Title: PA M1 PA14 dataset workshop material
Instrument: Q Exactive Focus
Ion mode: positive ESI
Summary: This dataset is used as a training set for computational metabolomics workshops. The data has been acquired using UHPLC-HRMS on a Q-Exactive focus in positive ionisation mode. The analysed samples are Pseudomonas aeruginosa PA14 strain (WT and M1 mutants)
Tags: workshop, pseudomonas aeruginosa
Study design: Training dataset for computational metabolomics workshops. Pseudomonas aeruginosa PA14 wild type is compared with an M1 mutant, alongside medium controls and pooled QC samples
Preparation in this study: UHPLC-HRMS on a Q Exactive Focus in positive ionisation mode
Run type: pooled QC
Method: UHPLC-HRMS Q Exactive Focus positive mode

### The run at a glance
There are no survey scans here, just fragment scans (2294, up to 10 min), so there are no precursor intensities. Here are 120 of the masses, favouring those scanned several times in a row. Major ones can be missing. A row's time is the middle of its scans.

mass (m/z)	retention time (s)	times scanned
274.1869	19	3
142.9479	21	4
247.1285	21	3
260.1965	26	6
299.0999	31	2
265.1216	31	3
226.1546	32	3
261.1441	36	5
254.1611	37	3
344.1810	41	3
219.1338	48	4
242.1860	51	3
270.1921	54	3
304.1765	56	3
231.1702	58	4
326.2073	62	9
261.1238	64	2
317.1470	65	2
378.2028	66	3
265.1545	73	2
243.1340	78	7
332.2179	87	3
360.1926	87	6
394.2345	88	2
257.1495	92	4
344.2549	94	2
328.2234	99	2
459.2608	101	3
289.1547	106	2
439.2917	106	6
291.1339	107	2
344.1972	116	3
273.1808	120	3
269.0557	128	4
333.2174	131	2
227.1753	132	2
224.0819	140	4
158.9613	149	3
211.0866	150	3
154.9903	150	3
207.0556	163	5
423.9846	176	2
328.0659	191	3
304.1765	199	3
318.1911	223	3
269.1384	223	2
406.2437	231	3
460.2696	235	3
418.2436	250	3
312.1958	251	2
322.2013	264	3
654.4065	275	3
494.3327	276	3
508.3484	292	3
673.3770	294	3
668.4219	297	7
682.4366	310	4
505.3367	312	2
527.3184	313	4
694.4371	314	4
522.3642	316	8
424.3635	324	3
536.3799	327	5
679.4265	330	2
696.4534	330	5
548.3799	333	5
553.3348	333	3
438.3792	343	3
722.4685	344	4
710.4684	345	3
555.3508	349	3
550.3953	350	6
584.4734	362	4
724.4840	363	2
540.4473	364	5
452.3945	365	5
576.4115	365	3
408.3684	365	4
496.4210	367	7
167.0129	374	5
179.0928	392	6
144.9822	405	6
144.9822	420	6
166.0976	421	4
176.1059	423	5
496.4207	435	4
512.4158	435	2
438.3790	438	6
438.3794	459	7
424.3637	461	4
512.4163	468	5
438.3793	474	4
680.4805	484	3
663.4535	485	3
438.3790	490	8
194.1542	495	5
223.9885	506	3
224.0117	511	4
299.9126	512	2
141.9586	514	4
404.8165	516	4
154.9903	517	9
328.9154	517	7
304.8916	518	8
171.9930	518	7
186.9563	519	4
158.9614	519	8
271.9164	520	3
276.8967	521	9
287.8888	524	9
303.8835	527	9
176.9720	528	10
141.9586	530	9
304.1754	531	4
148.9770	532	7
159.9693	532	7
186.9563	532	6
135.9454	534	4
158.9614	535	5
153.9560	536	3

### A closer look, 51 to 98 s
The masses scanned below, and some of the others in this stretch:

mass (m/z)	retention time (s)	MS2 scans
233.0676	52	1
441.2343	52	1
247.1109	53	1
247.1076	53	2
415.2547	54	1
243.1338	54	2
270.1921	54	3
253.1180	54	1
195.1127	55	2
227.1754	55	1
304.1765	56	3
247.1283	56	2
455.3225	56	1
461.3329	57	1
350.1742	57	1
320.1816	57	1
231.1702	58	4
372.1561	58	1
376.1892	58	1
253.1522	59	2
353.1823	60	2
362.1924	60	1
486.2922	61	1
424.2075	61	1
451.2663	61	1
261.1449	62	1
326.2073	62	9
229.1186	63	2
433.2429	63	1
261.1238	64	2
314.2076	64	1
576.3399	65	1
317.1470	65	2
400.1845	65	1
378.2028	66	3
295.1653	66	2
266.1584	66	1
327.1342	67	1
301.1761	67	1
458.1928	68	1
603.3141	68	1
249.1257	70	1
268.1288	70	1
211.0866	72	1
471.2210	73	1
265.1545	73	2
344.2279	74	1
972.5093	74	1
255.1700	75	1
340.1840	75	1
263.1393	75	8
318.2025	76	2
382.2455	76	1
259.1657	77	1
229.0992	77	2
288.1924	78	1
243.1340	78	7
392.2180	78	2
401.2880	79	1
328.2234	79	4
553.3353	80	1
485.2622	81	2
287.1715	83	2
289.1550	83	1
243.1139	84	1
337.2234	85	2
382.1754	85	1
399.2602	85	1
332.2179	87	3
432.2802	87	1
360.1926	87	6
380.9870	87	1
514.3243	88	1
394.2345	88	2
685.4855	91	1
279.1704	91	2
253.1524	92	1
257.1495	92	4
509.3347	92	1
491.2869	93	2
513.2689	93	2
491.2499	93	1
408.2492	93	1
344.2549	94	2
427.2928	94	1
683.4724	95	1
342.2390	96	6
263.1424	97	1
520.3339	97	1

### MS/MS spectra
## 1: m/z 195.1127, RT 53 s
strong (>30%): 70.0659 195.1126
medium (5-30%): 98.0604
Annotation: Tentatively O=C1C2CCCN2C(=O)C2CCCN12 or a related isomer (C10H14N2O2, [M+H]+). Confidence 0.65.
Fragment ions: 195.1126: C10H15N2O2+ precursor | 98.0604: C5H8NO+ (loss of C5H7NO) | 70.0659: C4H8N+

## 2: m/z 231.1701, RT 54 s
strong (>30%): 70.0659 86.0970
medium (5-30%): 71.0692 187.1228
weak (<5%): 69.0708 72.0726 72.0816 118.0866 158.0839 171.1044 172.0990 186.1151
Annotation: Tentatively H-Ile-Val-OH, CCC(C)C(N)C(=O)NC(C(=O)O)C(C)C or a related isomer (C11H22N2O3, [M+H]+). Confidence 0.54. Class: Carboxylic acids and derivatives.
Chance of each structure for C11H22N2O3 [M+H]+: H-Ile-Val-OH, CCC(C)C(N)C(=O)NC(C(=O)O)C(C)C (49%) | Leucylvaline, CC(C)CC(N)C(=O)NC(C(=O)O)C(C)C (6%) | something else (45%)
Fragment ions: 86.0970: C5H12N+ | 70.0659: C4H8N+ | 69.0708: C5H9+

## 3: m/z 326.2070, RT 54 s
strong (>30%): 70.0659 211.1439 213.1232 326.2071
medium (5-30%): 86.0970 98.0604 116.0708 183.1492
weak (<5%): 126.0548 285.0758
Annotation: Tentatively Ile-Pro-Pro, CCC(C)C(N)C(=O)N1CCCC1C(=O)N1CCCC1C(=O)O or a related isomer (C16H27N3O4, [M+H]+). Confidence 0.57.
Fragment ions: 326.2071: C16H28N3O4+ precursor | 213.1232: C10H17N2O3+ | 211.1439: C11H19N2O2+ | 183.1492: C10H19N2O+ | 116.0708: C5H10NO2+ | 98.0604: C5H8NO+ | 86.0970: C5H12N+ | 70.0659: C4H8N+

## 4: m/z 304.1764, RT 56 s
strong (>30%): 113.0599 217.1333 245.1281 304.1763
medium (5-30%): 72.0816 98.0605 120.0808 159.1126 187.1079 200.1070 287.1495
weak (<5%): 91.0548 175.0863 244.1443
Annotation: Tentatively N=C(N)NCCCC1NC(=O)C(Cc2ccccc2)NC1=O or a related isomer (C15H21N5O2, [M+H]+). Confidence 0.61.
Fragment ions: 304.1763: C15H22N5O2+ precursor | 287.1495: C15H19N4O2+ (loss of NH3) | 245.1281: C14H17N2O2+ (loss of CH5N3) | 244.1443: C14H18N3O+ (loss of CH4N2O) | 217.1333: C13H17N2O+ (loss of C2H5N3O) | 200.1070: C13H14NO+ | 175.0863: C10H11N2O+ | 159.1126: C7H15N2O2+ | 120.0808: C8H10N+ | 113.0599: C6H9O2+ | 98.0605: C5H8NO+ | 91.0548: C7H7+ | 72.0816: C4H10N+

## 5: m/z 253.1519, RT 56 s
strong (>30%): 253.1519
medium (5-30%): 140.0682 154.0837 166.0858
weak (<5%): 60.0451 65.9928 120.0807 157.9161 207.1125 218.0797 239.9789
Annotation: Comes out with scan 2, and together they fit one molecule, C11H22N2O3, as [M+H]+ there and [M+Na]+ here. That would make the ion C11H22N2NaO3+.
Chance of each structure for C11H22N2O3 [M+Na]+: ValylIsoleucine, CCC(C)C(NC(=O)C(N)C(C)C)C(=O)O (4%) | Valylleucine, CC(C)CC(NC(=O)C(N)C(C)C)C(=O)O (4%) | H-Ile-Val-OH, CCC(C)C(N)C(=O)NC(C(=O)O)C(C)C (3%) | Leucylvaline, CC(C)CC(N)C(=O)NC(C(=O)O)C(C)C (3%) | something else (86%)
Fragment ions: 253.1519: C11H22N2NaO3+ precursor | 166.0858: C9H12NO2+ | 154.0837: C6H13NNaO2+ (loss of C5H9NO) | 140.0682: C5H11NNaO2+ | 120.0807: C8H10N+ | 60.0451: C2H6NO+

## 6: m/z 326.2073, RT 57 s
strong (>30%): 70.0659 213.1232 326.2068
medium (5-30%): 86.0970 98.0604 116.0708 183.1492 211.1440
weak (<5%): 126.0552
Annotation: Tentatively Ile-Pro-Pro, CCC(C)C(N)C(=O)N1CCCC1C(=O)N1CCCC1C(=O)O or a related isomer (C16H27N3O4, [M+H]+). Confidence 0.57. Class: Polypeptides.
Fragment ions: 326.2068: C16H28N3O4+ precursor | 213.1232: C10H17N2O3+ | 211.1440: C11H19N2O2+ | 183.1492: C10H19N2O+ | 116.0708: C5H10NO2+ | 98.0604: C5H8NO+ | 86.0970: C5H12N+ | 70.0659: C4H8N+

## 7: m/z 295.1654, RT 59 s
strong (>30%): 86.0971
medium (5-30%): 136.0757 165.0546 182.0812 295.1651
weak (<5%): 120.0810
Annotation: Tentatively H-Leu-Tyr-OH, CC(C)CC(N)C(=O)NC(Cc1ccc(O)cc1)C(=O)O or a related isomer (C15H22N2O4, [M+H]+). Confidence 0.65. Class: Carboxylic acids and derivatives.
Fragment ions: 295.1651: C15H23N2O4+ precursor | 182.0812: C9H12NO3+ | 165.0546: C9H9O3+ | 136.0757: C8H10NO+ | 86.0971: C5H12N+

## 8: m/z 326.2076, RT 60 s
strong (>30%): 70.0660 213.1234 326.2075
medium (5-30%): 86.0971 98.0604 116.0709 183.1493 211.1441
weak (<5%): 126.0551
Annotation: Tentatively Ile-Pro-Pro, CCC(C)C(N)C(=O)N1CCCC1C(=O)N1CCCC1C(=O)O or a related isomer (C16H27N3O4, [M+H]+). Confidence 0.57. Class: Polypeptides.
Fragment ions: 326.2075: C16H28N3O4+ precursor | 213.1234: C10H17N2O3+ | 211.1441: C11H19N2O2+ | 183.1493: C10H19N2O+ | 126.0551: C6H8NO2+ | 116.0709: C5H10NO2+ | 98.0604: C5H8NO+ | 86.0971: C5H12N+ | 70.0660: C4H8N+

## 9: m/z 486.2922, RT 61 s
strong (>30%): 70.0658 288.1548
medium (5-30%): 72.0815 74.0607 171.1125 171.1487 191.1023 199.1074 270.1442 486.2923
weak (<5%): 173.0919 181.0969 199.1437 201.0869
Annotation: Fragments with one fitting formula: 74.0607 C3H8NO+, 72.0815 C4H10N+, 70.0658 C4H8N+. Possible markers: 70.0658 (proline immonium). No formula scored well. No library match.

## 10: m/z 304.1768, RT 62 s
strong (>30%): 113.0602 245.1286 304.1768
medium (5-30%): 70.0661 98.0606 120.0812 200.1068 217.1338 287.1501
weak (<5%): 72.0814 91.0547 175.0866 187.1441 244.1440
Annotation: Likely N=C(N)NCCCC1NC(=O)C(Cc2ccccc2)NC1=O or a close isomer (C15H21N5O2, [M+H]+). Confidence 0.72. Class: Carboxylic acids and derivatives.
Fragment ions: 304.1768: C15H22N5O2+ precursor | 287.1501: C15H19N4O2+ (loss of NH3) | 245.1286: C14H17N2O2+ (loss of CH5N3) | 244.1440: C14H18N3O+ (loss of CH4N2O) | 217.1338: C13H17N2O+ (loss of C2H5N3O) | 200.1068: C13H14NO+ | 187.1441: C9H19N2O2+ | 175.0866: C10H11N2O+ | 120.0812: C8H10N+ | 113.0602: C6H9O2+ | 98.0606: C5H8NO+ | 91.0547: C7H7+ | 72.0814: C4H10N+ | 70.0661: C4H8N+

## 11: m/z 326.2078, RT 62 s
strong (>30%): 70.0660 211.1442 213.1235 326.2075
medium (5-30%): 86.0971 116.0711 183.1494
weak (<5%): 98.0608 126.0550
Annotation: Tentatively Ile-Pro-Pro, CCC(C)C(N)C(=O)N1CCCC1C(=O)N1CCCC1C(=O)O or a related isomer (C16H27N3O4, [M+H]+). Confidence 0.57. Class: Polypeptides.
Fragment ions: 326.2075: C16H28N3O4+ precursor | 213.1235: C10H17N2O3+ | 211.1442: C11H19N2O2+ | 183.1494: C10H19N2O+ | 116.0711: C5H10NO2+ | 98.0608: C5H8NO+ | 86.0971: C5H12N+ | 70.0660: C4H8N+

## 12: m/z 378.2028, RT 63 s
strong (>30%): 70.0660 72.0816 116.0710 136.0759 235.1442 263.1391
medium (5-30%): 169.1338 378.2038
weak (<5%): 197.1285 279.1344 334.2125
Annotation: Likely formula C19H27N3O5 ([M+H]+, ion C19H28N3O5+). Confidence 1.00. Class: Carboxylic acids and derivatives.
Chance of each structure for C19H27N3O5 [M+H]+: Val-Tyr-Pro, CC(C)C(N)C(=O)NC(Cc1ccc(O)cc1)C(=O)N1CCCC1C(=O)O (27%) | Tyr-Val-Pro, CC(C)C(NC(=O)C(N)Cc1ccc(O)cc1)C(=O)N1CCCC1C(=O)O (20%) | something else (53%)
Fragment ions: 378.2038: C19H28N3O5+ precursor | 279.1344: C14H19N2O4+ (loss of C5H9NO) | 263.1391: C14H19N2O3+ | 235.1442: C13H19N2O2+ | 169.1338: C9H17N2O+ | 136.0759: C8H10NO+ | 116.0710: C5H10NO2+ | 72.0816: C4H10N+ | 70.0660: C4H8N+

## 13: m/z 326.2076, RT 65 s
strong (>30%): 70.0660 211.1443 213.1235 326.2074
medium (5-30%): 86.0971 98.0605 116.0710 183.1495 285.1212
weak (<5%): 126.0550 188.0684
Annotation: Tentatively Ile-Pro-Pro, CCC(C)C(N)C(=O)N1CCCC1C(=O)N1CCCC1C(=O)O or a related isomer (C16H27N3O4, [M+H]+). Confidence 0.57. Class: Polypeptides.
Fragment ions: 326.2074: C16H28N3O4+ precursor | 213.1235: C10H17N2O3+ | 211.1443: C11H19N2O2+ | 183.1495: C10H19N2O+ | 116.0710: C5H10NO2+ | 98.0605: C5H8NO+ | 86.0971: C5H12N+ | 70.0660: C4H8N+

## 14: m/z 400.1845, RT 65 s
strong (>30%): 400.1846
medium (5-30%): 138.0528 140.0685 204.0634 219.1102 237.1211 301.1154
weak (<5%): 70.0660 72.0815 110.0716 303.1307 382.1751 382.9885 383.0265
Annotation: Elutes with scan 12, and the two masses fit one molecule, C19H27N3O5, as [M+H]+ there and [M+Na]+ here. Tentatively Val-Pro-Tyr, CC(C)C(N)C(=O)N1CCCC1C(=O)NC(Cc1ccc(O)cc1)C(=O)O or a related isomer (C19H27N3O5, [M+Na]+). Confidence 0.61.
Fragment ions: 400.1846: C19H27N3NaO5+ precursor | 301.1154: C14H18N2NaO4+ (loss of C5H9NO) | 237.1211: C10H18N2NaO3+ | 219.1102: C10H16N2NaO2+ | 204.0634: C9H11NNaO3+ | 140.0685: C5H11NNaO2+ | 138.0528: C5H9NNaO2+ | 110.0716: C5H8N3+ | 70.0660: C4H8N+

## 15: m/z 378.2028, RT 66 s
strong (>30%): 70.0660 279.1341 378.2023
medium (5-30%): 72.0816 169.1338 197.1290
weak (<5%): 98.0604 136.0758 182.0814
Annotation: Comes out with scan 14, and the two masses fit one molecule, C19H27N3O5, as [M+Na]+ there and [M+H]+ here. Tentatively Val-Pro-Tyr, CC(C)C(N)C(=O)N1CCCC1C(=O)NC(Cc1ccc(O)cc1)C(=O)O or a related isomer (C19H27N3O5, [M+H]+). Confidence 0.68. Class: Carboxylic acids and derivatives.
Fragment ions: 378.2023: C19H28N3O5+ precursor | 279.1341: C14H19N2O4+ (loss of C5H9NO) | 197.1290: C10H17N2O2+ | 169.1338: C9H17N2O+ | 72.0816: C4H10N+ | 70.0660: C4H8N+

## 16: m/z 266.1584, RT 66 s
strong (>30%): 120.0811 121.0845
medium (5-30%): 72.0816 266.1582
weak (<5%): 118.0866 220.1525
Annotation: Best ion formula, uncertain: C14H21N2O3+. What was isolated is the M+1 isotope of that ion.

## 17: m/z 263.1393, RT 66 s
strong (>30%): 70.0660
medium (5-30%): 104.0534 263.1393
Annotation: Likely formula C14H18N2O3 ([M+H]+, ion C14H19N2O3+). Confidence 0.85.
Fragment ions: 263.1393: C14H19N2O3+ precursor | 70.0660: C4H8N+

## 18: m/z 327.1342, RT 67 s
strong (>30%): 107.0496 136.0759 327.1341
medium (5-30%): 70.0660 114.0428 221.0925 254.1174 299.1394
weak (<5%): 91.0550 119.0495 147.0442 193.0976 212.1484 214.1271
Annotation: Likely O=C1NC(Cc2ccc(O)cc2)C(=O)NC1Cc1ccc(O)cc1 or a close isomer (C18H18N2O4, [M+H]+). Confidence 0.78. Class: Carboxylic acids and derivatives.
Fragment ions: 327.1341: C18H19N2O4+ precursor | 299.1394: C17H19N2O3+ (loss of CO) | 254.1174: C16H16NO2+ (loss of C2H3NO2) | 221.0925: C11H13N2O3+ | 136.0759: C8H10NO+ | 119.0495: C8H7O+ | 107.0496: C7H7O+ | 70.0660: C4H8N+

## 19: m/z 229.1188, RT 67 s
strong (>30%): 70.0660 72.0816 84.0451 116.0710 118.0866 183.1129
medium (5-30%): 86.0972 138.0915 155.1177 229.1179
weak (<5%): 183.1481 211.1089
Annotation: The ion is C10H17N2O4+. Confidence 1.00. Class: Carboxylic acids and derivatives.
Chance of each structure for C10H16N2O4 [M+H]+: Pyroglutamylvaline, CC(C)C(NC(=O)C1CCC(=O)N1)C(=O)O (29%) | 3-(3,6-dioxo-5-propan-2-ylpiperazin-2-yl)propanoic acid, CC(C)C1NC(=O)C(CCC(=O)O)NC1=O (7%) | something else (64%)
Fragment ions: 229.1179: C10H17N2O4+ precursor | 211.1089: C10H15N2O3+ (loss of H2O) | 183.1129: C9H15N2O2+ (loss of CH2O2) | 155.1177: C8H15N2O+ (loss of C2H2O3) | 138.0915: C8H12NO+ (loss of C2H5NO3) | 118.0866: C5H12NO2+ | 116.0710: C5H10NO2+ | 86.0972: C5H12N+ | 84.0451: C4H6NO+ | 72.0816: C4H10N+ | 70.0660: C4H8N+

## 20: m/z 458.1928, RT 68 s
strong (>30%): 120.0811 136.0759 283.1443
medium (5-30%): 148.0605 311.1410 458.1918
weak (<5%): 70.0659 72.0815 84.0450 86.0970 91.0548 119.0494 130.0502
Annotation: Likely Phe-Tyr-Glu, NC(Cc1ccccc1)C(=O)NC(Cc1ccc(O)cc1)C(=O)NC(CCC(=O)O)C(=O)O or a close isomer (C23H27N3O7, [M+H]+). Confidence 0.71. Class: Polypeptides.
Fragment ions: 458.1918: C23H28N3O7+ precursor | 311.1410: C18H19N2O3+ | 283.1443: C17H19N2O2+ | 148.0605: C5H10NO4+ | 136.0759: C8H10NO+ | 120.0811: C8H10N+

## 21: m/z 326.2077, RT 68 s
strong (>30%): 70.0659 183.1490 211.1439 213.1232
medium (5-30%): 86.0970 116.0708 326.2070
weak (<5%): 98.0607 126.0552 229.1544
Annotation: Tentatively Ile-Pro-Pro, CCC(C)C(N)C(=O)N1CCCC1C(=O)N1CCCC1C(=O)O or a related isomer (C16H27N3O4, [M+H]+). Confidence 0.57. Class: Polypeptides.
Fragment ions: 326.2070: C16H28N3O4+ precursor | 229.1544: C11H21N2O3+ (loss of C5H7NO) | 213.1232: C10H17N2O3+ | 211.1439: C11H19N2O2+ | 183.1490: C10H19N2O+ | 116.0708: C5H10NO2+ | 86.0970: C5H12N+ | 70.0659: C4H8N+

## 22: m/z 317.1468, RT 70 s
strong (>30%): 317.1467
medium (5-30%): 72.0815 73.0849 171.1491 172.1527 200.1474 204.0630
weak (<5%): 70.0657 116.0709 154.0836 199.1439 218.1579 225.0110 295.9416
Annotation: Elutes with scan 7, and together they fit one molecule, C15H22N2O4, as [M+H]+ there and [M+Na]+ here. Tentatively H-Leu-Tyr-OH, CC(C)CC(N)C(=O)NC(Cc1ccc(O)cc1)C(=O)O or a related isomer (C15H22N2O4, [M+Na]+). Confidence 0.56. Class: Carboxylic acids and derivatives.
Chance of each structure for C15H22N2O4 [M+Na]+: H-Leu-Tyr-OH, CC(C)CC(N)C(=O)NC(Cc1ccc(O)cc1)C(=O)O (6%) | Ile-Tyr, CCC(C)C(N)C(=O)NC(Cc1ccc(O)cc1)C(=O)O (5%) | something else (89%)
Fragment ions: 317.1467: C15H22N2NaO4+ precursor | 204.0630: C9H11NNaO3+ | 199.1439: C10H19N2O2+ | 171.1491: C9H19N2O+ | 154.0836: C6H13NNaO2+ | 72.0815: C4H10N+

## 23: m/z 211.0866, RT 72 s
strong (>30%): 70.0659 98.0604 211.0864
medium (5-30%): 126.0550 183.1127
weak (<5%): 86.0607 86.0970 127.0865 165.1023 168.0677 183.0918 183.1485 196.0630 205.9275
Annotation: Likely formula C13H10N2O ([M+H]+, ion C13H11N2O+).

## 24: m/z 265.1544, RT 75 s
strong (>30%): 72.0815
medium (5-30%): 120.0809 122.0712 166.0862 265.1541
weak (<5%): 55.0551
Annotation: Likely Valylphenylalanine, CC(C)C(N)C(=O)NC(Cc1ccccc1)C(=O)O or a close isomer (C14H20N2O3, [M+H]+). Confidence 0.77. Class: Carboxylic acids and derivatives.
Fragment ions: 265.1541: C14H21N2O3+ precursor | 166.0862: C9H12NO2+ (loss of C5H9NO) | 120.0809: C8H10N+ | 72.0815: C4H10N+ | 55.0551: C4H7+

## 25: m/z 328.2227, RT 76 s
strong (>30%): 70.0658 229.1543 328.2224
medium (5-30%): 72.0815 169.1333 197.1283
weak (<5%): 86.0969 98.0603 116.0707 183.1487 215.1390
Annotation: Tentatively Diprotin B, CC(C)CC(NC(=O)C1CCCN1C(=O)C(N)C(C)C)C(=O)O or a related isomer (C16H29N3O4, [M+H]+). Confidence 0.52. Class: Carboxylic acids and derivatives.
Chance of each structure for C16H29N3O4 [M+H]+: Diprotin B, CC(C)CC(NC(=O)C1CCCN1C(=O)C(N)C(C)C)C(=O)O (30%) | CCC(C)C(NC(=O)C1CCCN1C(=O)C(N)C(C)C)C(=O)O (11%) | something else (59%)
Fragment ions: 328.2224: C16H30N3O4+ precursor | 229.1543: C11H21N2O3+ (loss of C5H9NO) | 197.1283: C10H17N2O2+ | 169.1333: C9H17N2O+ | 72.0815: C4H10N+ | 70.0658: C4H8N+

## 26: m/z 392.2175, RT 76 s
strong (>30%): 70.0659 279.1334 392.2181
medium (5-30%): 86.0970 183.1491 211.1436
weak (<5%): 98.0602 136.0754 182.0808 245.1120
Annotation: Tentatively Ile-Pro-Tyr, CCC(C)C(N)C(=O)N1CCCC1C(=O)NC(Cc1ccc(O)cc1)C(=O)O or a related isomer (C20H29N3O5, [M+H]+). Confidence 0.53. Class: Carboxylic acids and derivatives.
Chance of each structure for C20H29N3O5 [M+H]+: Ile-Pro-Tyr, CCC(C)C(N)C(=O)N1CCCC1C(=O)NC(Cc1ccc(O)cc1)C(=O)O (29%) | Leu-Pro-Tyr, CC(C)CC(N)C(=O)N1CCCC1C(=O)NC(Cc1ccc(O)cc1)C(=O)O (15%) | something else (56%)
Fragment ions: 392.2181: C20H30N3O5+ precursor | 279.1334: C14H19N2O4+ | 211.1436: C11H19N2O2+ | 183.1491: C10H19N2O+ | 86.0970: C5H12N+ | 70.0659: C4H8N+

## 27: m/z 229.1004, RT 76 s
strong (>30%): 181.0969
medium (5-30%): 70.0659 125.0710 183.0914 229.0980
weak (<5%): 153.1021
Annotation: Tentatively cyclo(methionylpropyl), CSCCC1NC(=O)C2CCCN2C1=O or a related isomer (C10H16N2O2S, [M+H]+). Confidence 0.59.
Fragment ions: 181.0969: C9H13N2O2+ (loss of CH4S) | 125.0710: C6H9N2O+ | 70.0659: C4H8N+

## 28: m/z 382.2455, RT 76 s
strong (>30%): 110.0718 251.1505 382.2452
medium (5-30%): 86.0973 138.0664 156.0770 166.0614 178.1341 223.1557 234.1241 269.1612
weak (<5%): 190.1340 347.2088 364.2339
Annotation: Likely formula C18H31N5O4 ([M+H]+, ion C18H32N5O4+). Confidence 0.99.
Chance of each structure for C18H31N5O4 [M+H]+: CC(C)CC(N)C(=O)NC(Cc1cnc[nH]1)C(=O)NC(CC(C)C)C(=O)O (15%) | CCC(C)C(NC(=O)C(Cc1cnc[nH]1)NC(=O)C(N)CC(C)C)C(=O)O (9%) | CCC(C)C(N)C(=O)NC(Cc1cnc[nH]1)C(=O)NC(CC(C)C)C(=O)O (5%) | CCC(C)C(N)C(=O)NC(Cc1cnc[nH]1)C(=O)NC(C(=O)O)C(C)CC (4%) | something else (67%)
Fragment ions: 382.2452: C18H32N5O4+ precursor | 364.2339: C18H30N5O3+ (loss of H2O) | 269.1612: C12H21N4O3+ | 251.1505: C12H19N4O2+ | 234.1241: C12H16N3O2+ | 223.1557: C11H19N4O+ | 178.1341: C10H16N3+ | 166.0614: C7H8N3O2+ | 156.0770: C6H10N3O2+ | 138.0664: C6H8N3O+ | 110.0718: C5H8N3+ | 86.0973: C5H12N+

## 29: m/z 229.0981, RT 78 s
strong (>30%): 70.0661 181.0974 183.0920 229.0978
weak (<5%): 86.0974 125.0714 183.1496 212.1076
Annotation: The ion is C13H13N2O2+. This scan alone may not settle the call. Confidence 0.93.
Fragment ions: 229.0978: C13H13N2O2+ precursor | 183.0920: C12H11N2+ (loss of CH2O2) | 125.0714: C6H9N2O+ | 70.0661: C4H8N+

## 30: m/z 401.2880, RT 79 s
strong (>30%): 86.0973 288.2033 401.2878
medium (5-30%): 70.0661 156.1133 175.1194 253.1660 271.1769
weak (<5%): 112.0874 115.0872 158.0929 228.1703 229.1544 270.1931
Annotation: Tentatively Ile-Arg-Leu, CCC(C)C(N)C(=O)NC(CCCN=C(N)N)C(=O)NC(CC(C)C)C(=O)O or a related isomer (C18H36N6O4, [M+H]+). Confidence 0.53. Class: Polypeptides.
Fragment ions: 401.2878: C18H37N6O4+ precursor | 288.2033: C12H26N5O3+ | 271.1769: C12H23N4O3+ | 270.1931: C12H24N5O2+ | 253.1660: C12H21N4O2+ | 229.1544: C11H21N2O3+ | 228.1703: C11H22N3O2+ | 175.1194: C6H15N4O2+ | 158.0929: C6H12N3O2+ | 156.1133: C7H14N3O+ | 115.0872: C5H11N2O+ | 112.0874: C5H10N3+ | 86.0973: C5H12N+ | 70.0661: C4H8N+

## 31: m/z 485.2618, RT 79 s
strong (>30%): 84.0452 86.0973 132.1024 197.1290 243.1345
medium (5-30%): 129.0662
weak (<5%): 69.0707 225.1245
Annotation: Best ion formula, uncertain: C22H37N4O8+. Confidence 0.90. Class: Carboxylic acids and derivatives.
Fragment ions: 243.1345: C11H19N2O4+ | 197.1290: C10H17N2O2+ | 132.1024: C6H14NO2+ | 129.0662: C5H9N2O2+ | 86.0973: C5H12N+ | 84.0452: C4H6NO+

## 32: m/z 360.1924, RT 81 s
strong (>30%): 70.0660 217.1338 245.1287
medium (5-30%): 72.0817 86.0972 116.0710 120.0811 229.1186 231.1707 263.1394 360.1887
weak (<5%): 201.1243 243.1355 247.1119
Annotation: Likely Pro-Phe-Pro, O=C(NC(Cc1ccccc1)C(=O)N1CCCC1C(=O)O)C1CCCN1 or a close isomer (C19H25N3O4, [M+H]+). Confidence 0.74. Class: Polypeptides.
Fragment ions: 360.1887: C19H26N3O4+ precursor | 263.1394: C14H19N2O3+ (loss of C5H7NO) | 245.1287: C14H17N2O2+ | 229.1186: C10H17N2O4+ | 217.1338: C13H17N2O+ | 120.0811: C8H10N+ | 116.0710: C5H10NO2+ | 86.0972: C5H12N+ | 72.0817: C4H10N+ | 70.0660: C4H8N+

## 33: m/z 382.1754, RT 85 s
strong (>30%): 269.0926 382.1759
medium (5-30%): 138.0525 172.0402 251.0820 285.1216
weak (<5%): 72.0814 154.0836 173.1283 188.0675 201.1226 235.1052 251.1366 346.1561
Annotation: Elutes with scan 32, and together they fit one molecule, C19H25N3O4, as [M+H]+ there and [M+Na]+ here. From this scan alone: Tentatively Ile-Pro-Met, CCC(C)C(N)C(=O)N1CCCC1C(=O)NC(CCSC)C(=O)O or a related isomer (C16H29N3O4S, [M+Na]+). This ion alone may not settle the call. Confidence 0.50.
Fragment ions: 382.1759: C16H29N3NaO4S+ precursor | 269.0926: C10H18N2NaO3S+ | 251.0820: C10H16N2NaO2S+ | 173.1283: C8H17N2O2+ | 154.0836: C6H13NNaO2+ | 138.0525: C5H9NNaO2+

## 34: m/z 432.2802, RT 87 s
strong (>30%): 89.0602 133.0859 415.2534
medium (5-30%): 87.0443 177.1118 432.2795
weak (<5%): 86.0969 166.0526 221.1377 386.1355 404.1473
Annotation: Likely Nonaethylene glycol, OCCOCCOCCOCCOCCOCCOCCOCCOCCO (C18H38O10, [M+NH4]+). Confidence 0.87. Class: Organooxygen compounds.
Chance of each structure for C18H38O10 [M+NH4]+: Nonaethylene glycol, OCCOCCOCCOCCOCCOCCOCCOCCOCCO (87%) | something else (13%)
Fragment ions: 432.2795: C18H42NO10+ precursor | 415.2534: C18H39O10+ (loss of NH3) | 221.1377: C10H21O5+ (piece *CCOCCOCCOCCOCCO) | 177.1118: C8H17O4+ (piece *CCOCCOCCOCCO) | 133.0859: C6H13O3+ (piece *CCOCCOCCO) | 89.0602: C4H9O2+ (piece *CCOCCO) | 87.0443: C4H7O2+

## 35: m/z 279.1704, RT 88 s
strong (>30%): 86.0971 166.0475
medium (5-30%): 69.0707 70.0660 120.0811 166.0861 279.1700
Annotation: Likely H-Leu-Phe-OH, CC(C)CC(N)C(=O)NC(Cc1ccccc1)C(=O)O or a close isomer (C15H22N2O3, [M+H]+). Confidence 0.70. Class: Carboxylic acids and derivatives.
Chance of each structure for C15H22N2O3 [M+H]+: H-Leu-Phe-OH, CC(C)CC(N)C(=O)NC(Cc1ccccc1)C(=O)O (50%) | H-Ile-Phe, CCC(C)C(N)C(=O)NC(Cc1ccccc1)C(=O)O (6%) | something else (44%)
Fragment ions: 279.1700: C15H23N2O3+ precursor | 166.0861: C9H12NO2+ | 120.0811: C8H10N+ | 86.0971: C5H12N+ | 70.0660: C4H8N+ | 69.0707: C5H9+

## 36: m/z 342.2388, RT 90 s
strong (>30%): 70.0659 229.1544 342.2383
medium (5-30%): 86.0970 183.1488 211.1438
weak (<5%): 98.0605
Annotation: diprotin A, C17H31N3O4, [M+H]+, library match (level 2). SMILES CCC(C)C(N)C(=O)N1CCCC1C(=O)NC(C(=O)O)C(C)CC Isomers are not excluded.
Fragment ions: 342.2383: C17H32N3O4+ precursor | 229.1544: C11H21N2O3+ | 211.1438: C11H19N2O2+ | 183.1488: C10H19N2O+ | 98.0605: C5H8NO+ | 86.0970: C5H12N+ | 70.0659: C4H8N+

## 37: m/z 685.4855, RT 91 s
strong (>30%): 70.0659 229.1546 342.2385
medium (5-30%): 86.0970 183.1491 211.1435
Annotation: Fragments with one fitting formula: 86.0970 C5H12N+, 70.0659 C4H8N+. Possible markers: 86.0970 (leucine or isoleucine immonium), 70.0659 (proline immonium). No formula scored well. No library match.

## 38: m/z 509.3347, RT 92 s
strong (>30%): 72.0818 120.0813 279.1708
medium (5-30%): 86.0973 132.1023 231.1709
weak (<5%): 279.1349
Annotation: Likely formula C26H41N3O6 ([M+NH4]+, ion C26H45N4O6+). Confidence 0.82.
Chance of each structure for C26H41N3O6 [M+NH4]+: CC(C)CC(NC(=O)C(Cc1ccccc1)NC(=O)C(CC(C)C)NC(=O)OC(C)(C)C)C(=O)O (7%) | COC(=O)C(NC(=O)C(Cc1ccccc1)NC(=O)C(CC(C)C)NC(=O)OC(C)(C)C)C(C)C (4%) | something else (89%)
Fragment ions: 279.1708: C15H23N2O3+ | 231.1709: C11H23N2O3+ | 132.1023: C6H14NO2+ | 120.0813: C8H10N+ | 86.0973: C5H12N+ | 72.0818: C4H10N+

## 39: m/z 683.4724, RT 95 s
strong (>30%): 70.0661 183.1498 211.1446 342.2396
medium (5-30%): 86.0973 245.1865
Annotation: Appears at about the same time as scan 36, and together they fit one molecule, C17H31N3O4, as [M+H]+ there and [2M+H]+ here. That would make the ion C34H63N6O8+.
Fragment ions: 342.2396: C17H32N3O4+ | 245.1865: C12H25N2O3+ | 211.1446: C11H19N2O2+ | 183.1498: C10H19N2O+ | 86.0973: C5H12N+ | 70.0661: C4H8N+

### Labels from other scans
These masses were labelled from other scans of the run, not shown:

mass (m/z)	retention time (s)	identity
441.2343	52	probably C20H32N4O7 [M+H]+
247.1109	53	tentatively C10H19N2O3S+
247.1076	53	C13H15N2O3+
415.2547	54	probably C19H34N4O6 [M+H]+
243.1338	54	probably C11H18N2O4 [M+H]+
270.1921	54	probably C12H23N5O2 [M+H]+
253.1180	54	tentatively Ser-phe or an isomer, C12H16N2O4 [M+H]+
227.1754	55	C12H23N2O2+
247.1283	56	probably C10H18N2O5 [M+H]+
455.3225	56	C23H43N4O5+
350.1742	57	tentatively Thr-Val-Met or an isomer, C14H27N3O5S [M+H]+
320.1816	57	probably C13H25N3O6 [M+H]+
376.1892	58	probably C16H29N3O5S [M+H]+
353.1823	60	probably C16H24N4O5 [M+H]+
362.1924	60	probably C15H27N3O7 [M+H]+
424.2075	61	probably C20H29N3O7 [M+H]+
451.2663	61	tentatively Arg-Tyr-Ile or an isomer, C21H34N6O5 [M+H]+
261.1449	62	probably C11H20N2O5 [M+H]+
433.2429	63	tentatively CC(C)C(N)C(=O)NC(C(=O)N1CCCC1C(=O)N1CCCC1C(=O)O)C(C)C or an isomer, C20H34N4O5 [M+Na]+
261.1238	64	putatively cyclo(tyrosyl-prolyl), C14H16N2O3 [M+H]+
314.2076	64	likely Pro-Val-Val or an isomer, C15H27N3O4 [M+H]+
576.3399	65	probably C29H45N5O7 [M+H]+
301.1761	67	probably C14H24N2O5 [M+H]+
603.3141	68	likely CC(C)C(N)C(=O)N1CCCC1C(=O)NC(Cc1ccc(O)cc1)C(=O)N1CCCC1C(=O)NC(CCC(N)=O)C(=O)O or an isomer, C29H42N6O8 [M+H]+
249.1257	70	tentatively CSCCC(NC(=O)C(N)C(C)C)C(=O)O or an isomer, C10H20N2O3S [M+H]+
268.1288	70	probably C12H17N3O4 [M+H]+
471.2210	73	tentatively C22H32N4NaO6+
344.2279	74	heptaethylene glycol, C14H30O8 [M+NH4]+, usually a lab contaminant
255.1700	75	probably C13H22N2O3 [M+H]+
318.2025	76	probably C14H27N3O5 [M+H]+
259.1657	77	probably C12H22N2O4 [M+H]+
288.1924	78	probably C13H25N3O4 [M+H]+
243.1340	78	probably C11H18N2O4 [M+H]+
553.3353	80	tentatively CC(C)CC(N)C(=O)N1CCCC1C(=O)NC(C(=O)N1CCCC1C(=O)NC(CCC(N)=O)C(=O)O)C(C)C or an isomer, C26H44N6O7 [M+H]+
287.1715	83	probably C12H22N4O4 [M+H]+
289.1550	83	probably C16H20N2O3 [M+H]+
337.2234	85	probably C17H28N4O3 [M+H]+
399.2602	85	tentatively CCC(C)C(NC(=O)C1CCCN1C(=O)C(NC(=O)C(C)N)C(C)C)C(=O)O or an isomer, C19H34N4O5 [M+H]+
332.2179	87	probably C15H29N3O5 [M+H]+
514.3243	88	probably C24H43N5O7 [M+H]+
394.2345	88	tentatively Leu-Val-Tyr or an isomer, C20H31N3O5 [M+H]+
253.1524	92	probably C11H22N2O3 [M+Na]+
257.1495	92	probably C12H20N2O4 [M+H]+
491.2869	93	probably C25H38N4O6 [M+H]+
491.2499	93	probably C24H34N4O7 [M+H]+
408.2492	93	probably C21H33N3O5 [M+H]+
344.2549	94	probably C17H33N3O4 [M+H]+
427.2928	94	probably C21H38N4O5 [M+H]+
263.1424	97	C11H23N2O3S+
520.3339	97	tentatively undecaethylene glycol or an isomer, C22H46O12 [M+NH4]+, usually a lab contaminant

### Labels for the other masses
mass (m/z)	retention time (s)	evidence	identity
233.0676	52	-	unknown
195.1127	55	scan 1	tentatively O=C1C2CCCN2C(=O)C2CCCN12 or an isomer, C10H14N2O2 [M+H]+
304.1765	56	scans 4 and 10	likely N=C(N)NCCCC1NC(=O)C(Cc2ccccc2)NC1=O or an isomer, C15H21N5O2 [M+H]+
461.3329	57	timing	probably [2M+H]+ of the molecule that gives 231.1702 (tentatively H-Ile-Val-OH or an isomer)
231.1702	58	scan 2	tentatively H-Ile-Val-OH or an isomer, C11H22N2O3 [M+H]+
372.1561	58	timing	probably [M+Na]+ of the molecule that gives 350.1742 (tentatively Thr-Val-Met or an isomer)
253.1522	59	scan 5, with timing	probably [M+Na]+ of the molecule that gives 231.1702 (tentatively H-Ile-Val-OH or an isomer)
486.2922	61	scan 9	unknown
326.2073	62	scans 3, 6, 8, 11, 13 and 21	tentatively Ile-Pro-Pro or an isomer, C16H27N3O4 [M+H]+
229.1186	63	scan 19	C10H17N2O4+
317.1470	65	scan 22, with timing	probably [M+Na]+ of the molecule that gives 295.1653 (tentatively H-Leu-Tyr-OH or an isomer)
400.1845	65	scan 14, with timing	probably [M+Na]+ of the molecule that gives 378.2028 (tentatively Val-Pro-Tyr or an isomer)
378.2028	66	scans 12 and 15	tentatively Val-Pro-Tyr or an isomer, C19H27N3O5 [M+H]+
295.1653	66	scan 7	tentatively H-Leu-Tyr-OH or an isomer, C15H22N2O4 [M+H]+
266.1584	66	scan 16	perhaps an isotope peak of C14H21N2O3+
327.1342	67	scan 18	likely O=C1NC(Cc2ccc(O)cc2)C(=O)NC1Cc1ccc(O)cc1 or an isomer, C18H18N2O4 [M+H]+
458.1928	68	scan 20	likely Phe-Tyr-Glu or an isomer, C23H27N3O7 [M+H]+
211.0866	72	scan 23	probably C13H10N2O [M+H]+
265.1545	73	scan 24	likely Valylphenylalanine or an isomer, C14H20N2O3 [M+H]+
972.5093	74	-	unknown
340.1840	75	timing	probably [M+Na]+ of the molecule that gives 318.2025 (C14H27N3O5)
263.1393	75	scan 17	probably C14H18N2O3 [M+H]+
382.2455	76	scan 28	probably C18H31N5O4 [M+H]+
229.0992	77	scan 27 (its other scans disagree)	tentatively cyclo(methionylpropyl) or an isomer, C10H16N2O2S [M+H]+
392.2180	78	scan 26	tentatively Ile-Pro-Tyr or an isomer, C20H29N3O5 [M+H]+
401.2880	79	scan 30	tentatively Ile-Arg-Leu or an isomer, C18H36N6O4 [M+H]+
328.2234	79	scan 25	tentatively Diprotin B or an isomer, C16H29N3O4 [M+H]+
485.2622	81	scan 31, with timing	probably [2M+H]+ of the molecule that gives 243.1340 (C11H18N2O4)
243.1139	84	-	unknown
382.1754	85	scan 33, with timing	tentatively Ile-Pro-Met or an isomer, C16H29N3O4S [M+Na]+, though it may just be [M+Na]+ of the molecule that gives 360.1926 (likely Pro-Phe-Pro or an isomer)
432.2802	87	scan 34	likely Nonaethylene glycol, C18H38O10 [M+NH4]+, usually a lab contaminant
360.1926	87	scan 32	likely Pro-Phe-Pro or an isomer, C19H25N3O4 [M+H]+
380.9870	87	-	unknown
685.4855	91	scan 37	unknown
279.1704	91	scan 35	likely H-Leu-Phe-OH or an isomer, C15H22N2O3 [M+H]+
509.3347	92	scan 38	probably C26H41N3O6 [M+NH4]+
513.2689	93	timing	probably [M+Na]+ of the molecule that gives 491.2869 (C25H38N4O6)
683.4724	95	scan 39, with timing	probably [2M+H]+ of the molecule that gives 342.2390 (putatively diprotin A or an isomer)
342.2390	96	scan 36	putatively diprotin A or an isomer, C17H31N3O4 [M+H]+

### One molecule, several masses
- At 57 s, 2 masses probably come from one molecule, tentatively Thr-Val-Met or an isomer (C14H27N3O5S): 350.1742 [M+H]+ and 372.1561 [M+Na]+.
- At 58 s, 3 masses probably come from one molecule, tentatively H-Ile-Val-OH or an isomer (C11H22N2O3): 231.1702 [M+H]+, 253.1522 [M+Na]+ and 461.3329 [2M+H]+.
- At 66 s, 2 masses probably come from one molecule, tentatively Val-Pro-Tyr or an isomer (C19H27N3O5): 378.2028 [M+H]+ and 400.1845 [M+Na]+.
- At 66 s, 2 masses probably come from one molecule, tentatively H-Leu-Tyr-OH or an isomer (C15H22N2O4): 295.1653 [M+H]+ and 317.1470 [M+Na]+.
- At 76 s, 2 masses probably come from one molecule, C14H27N3O5: 318.2025 [M+H]+ and 340.1840 [M+Na]+.
- At 78 s, 2 masses probably come from one molecule, C11H18N2O4: 243.1340 [M+H]+ and 485.2622 [2M+H]+.
- At 93 s, 2 masses probably come from one molecule, C25H38N4O6: 491.2869 [M+H]+ and 513.2689 [M+Na]+.
- At 96 s, 2 masses probably come from one molecule, putatively diprotin A or an isomer (C17H31N3O4): 342.2390 [M+H]+ and 683.4724 [2M+H]+.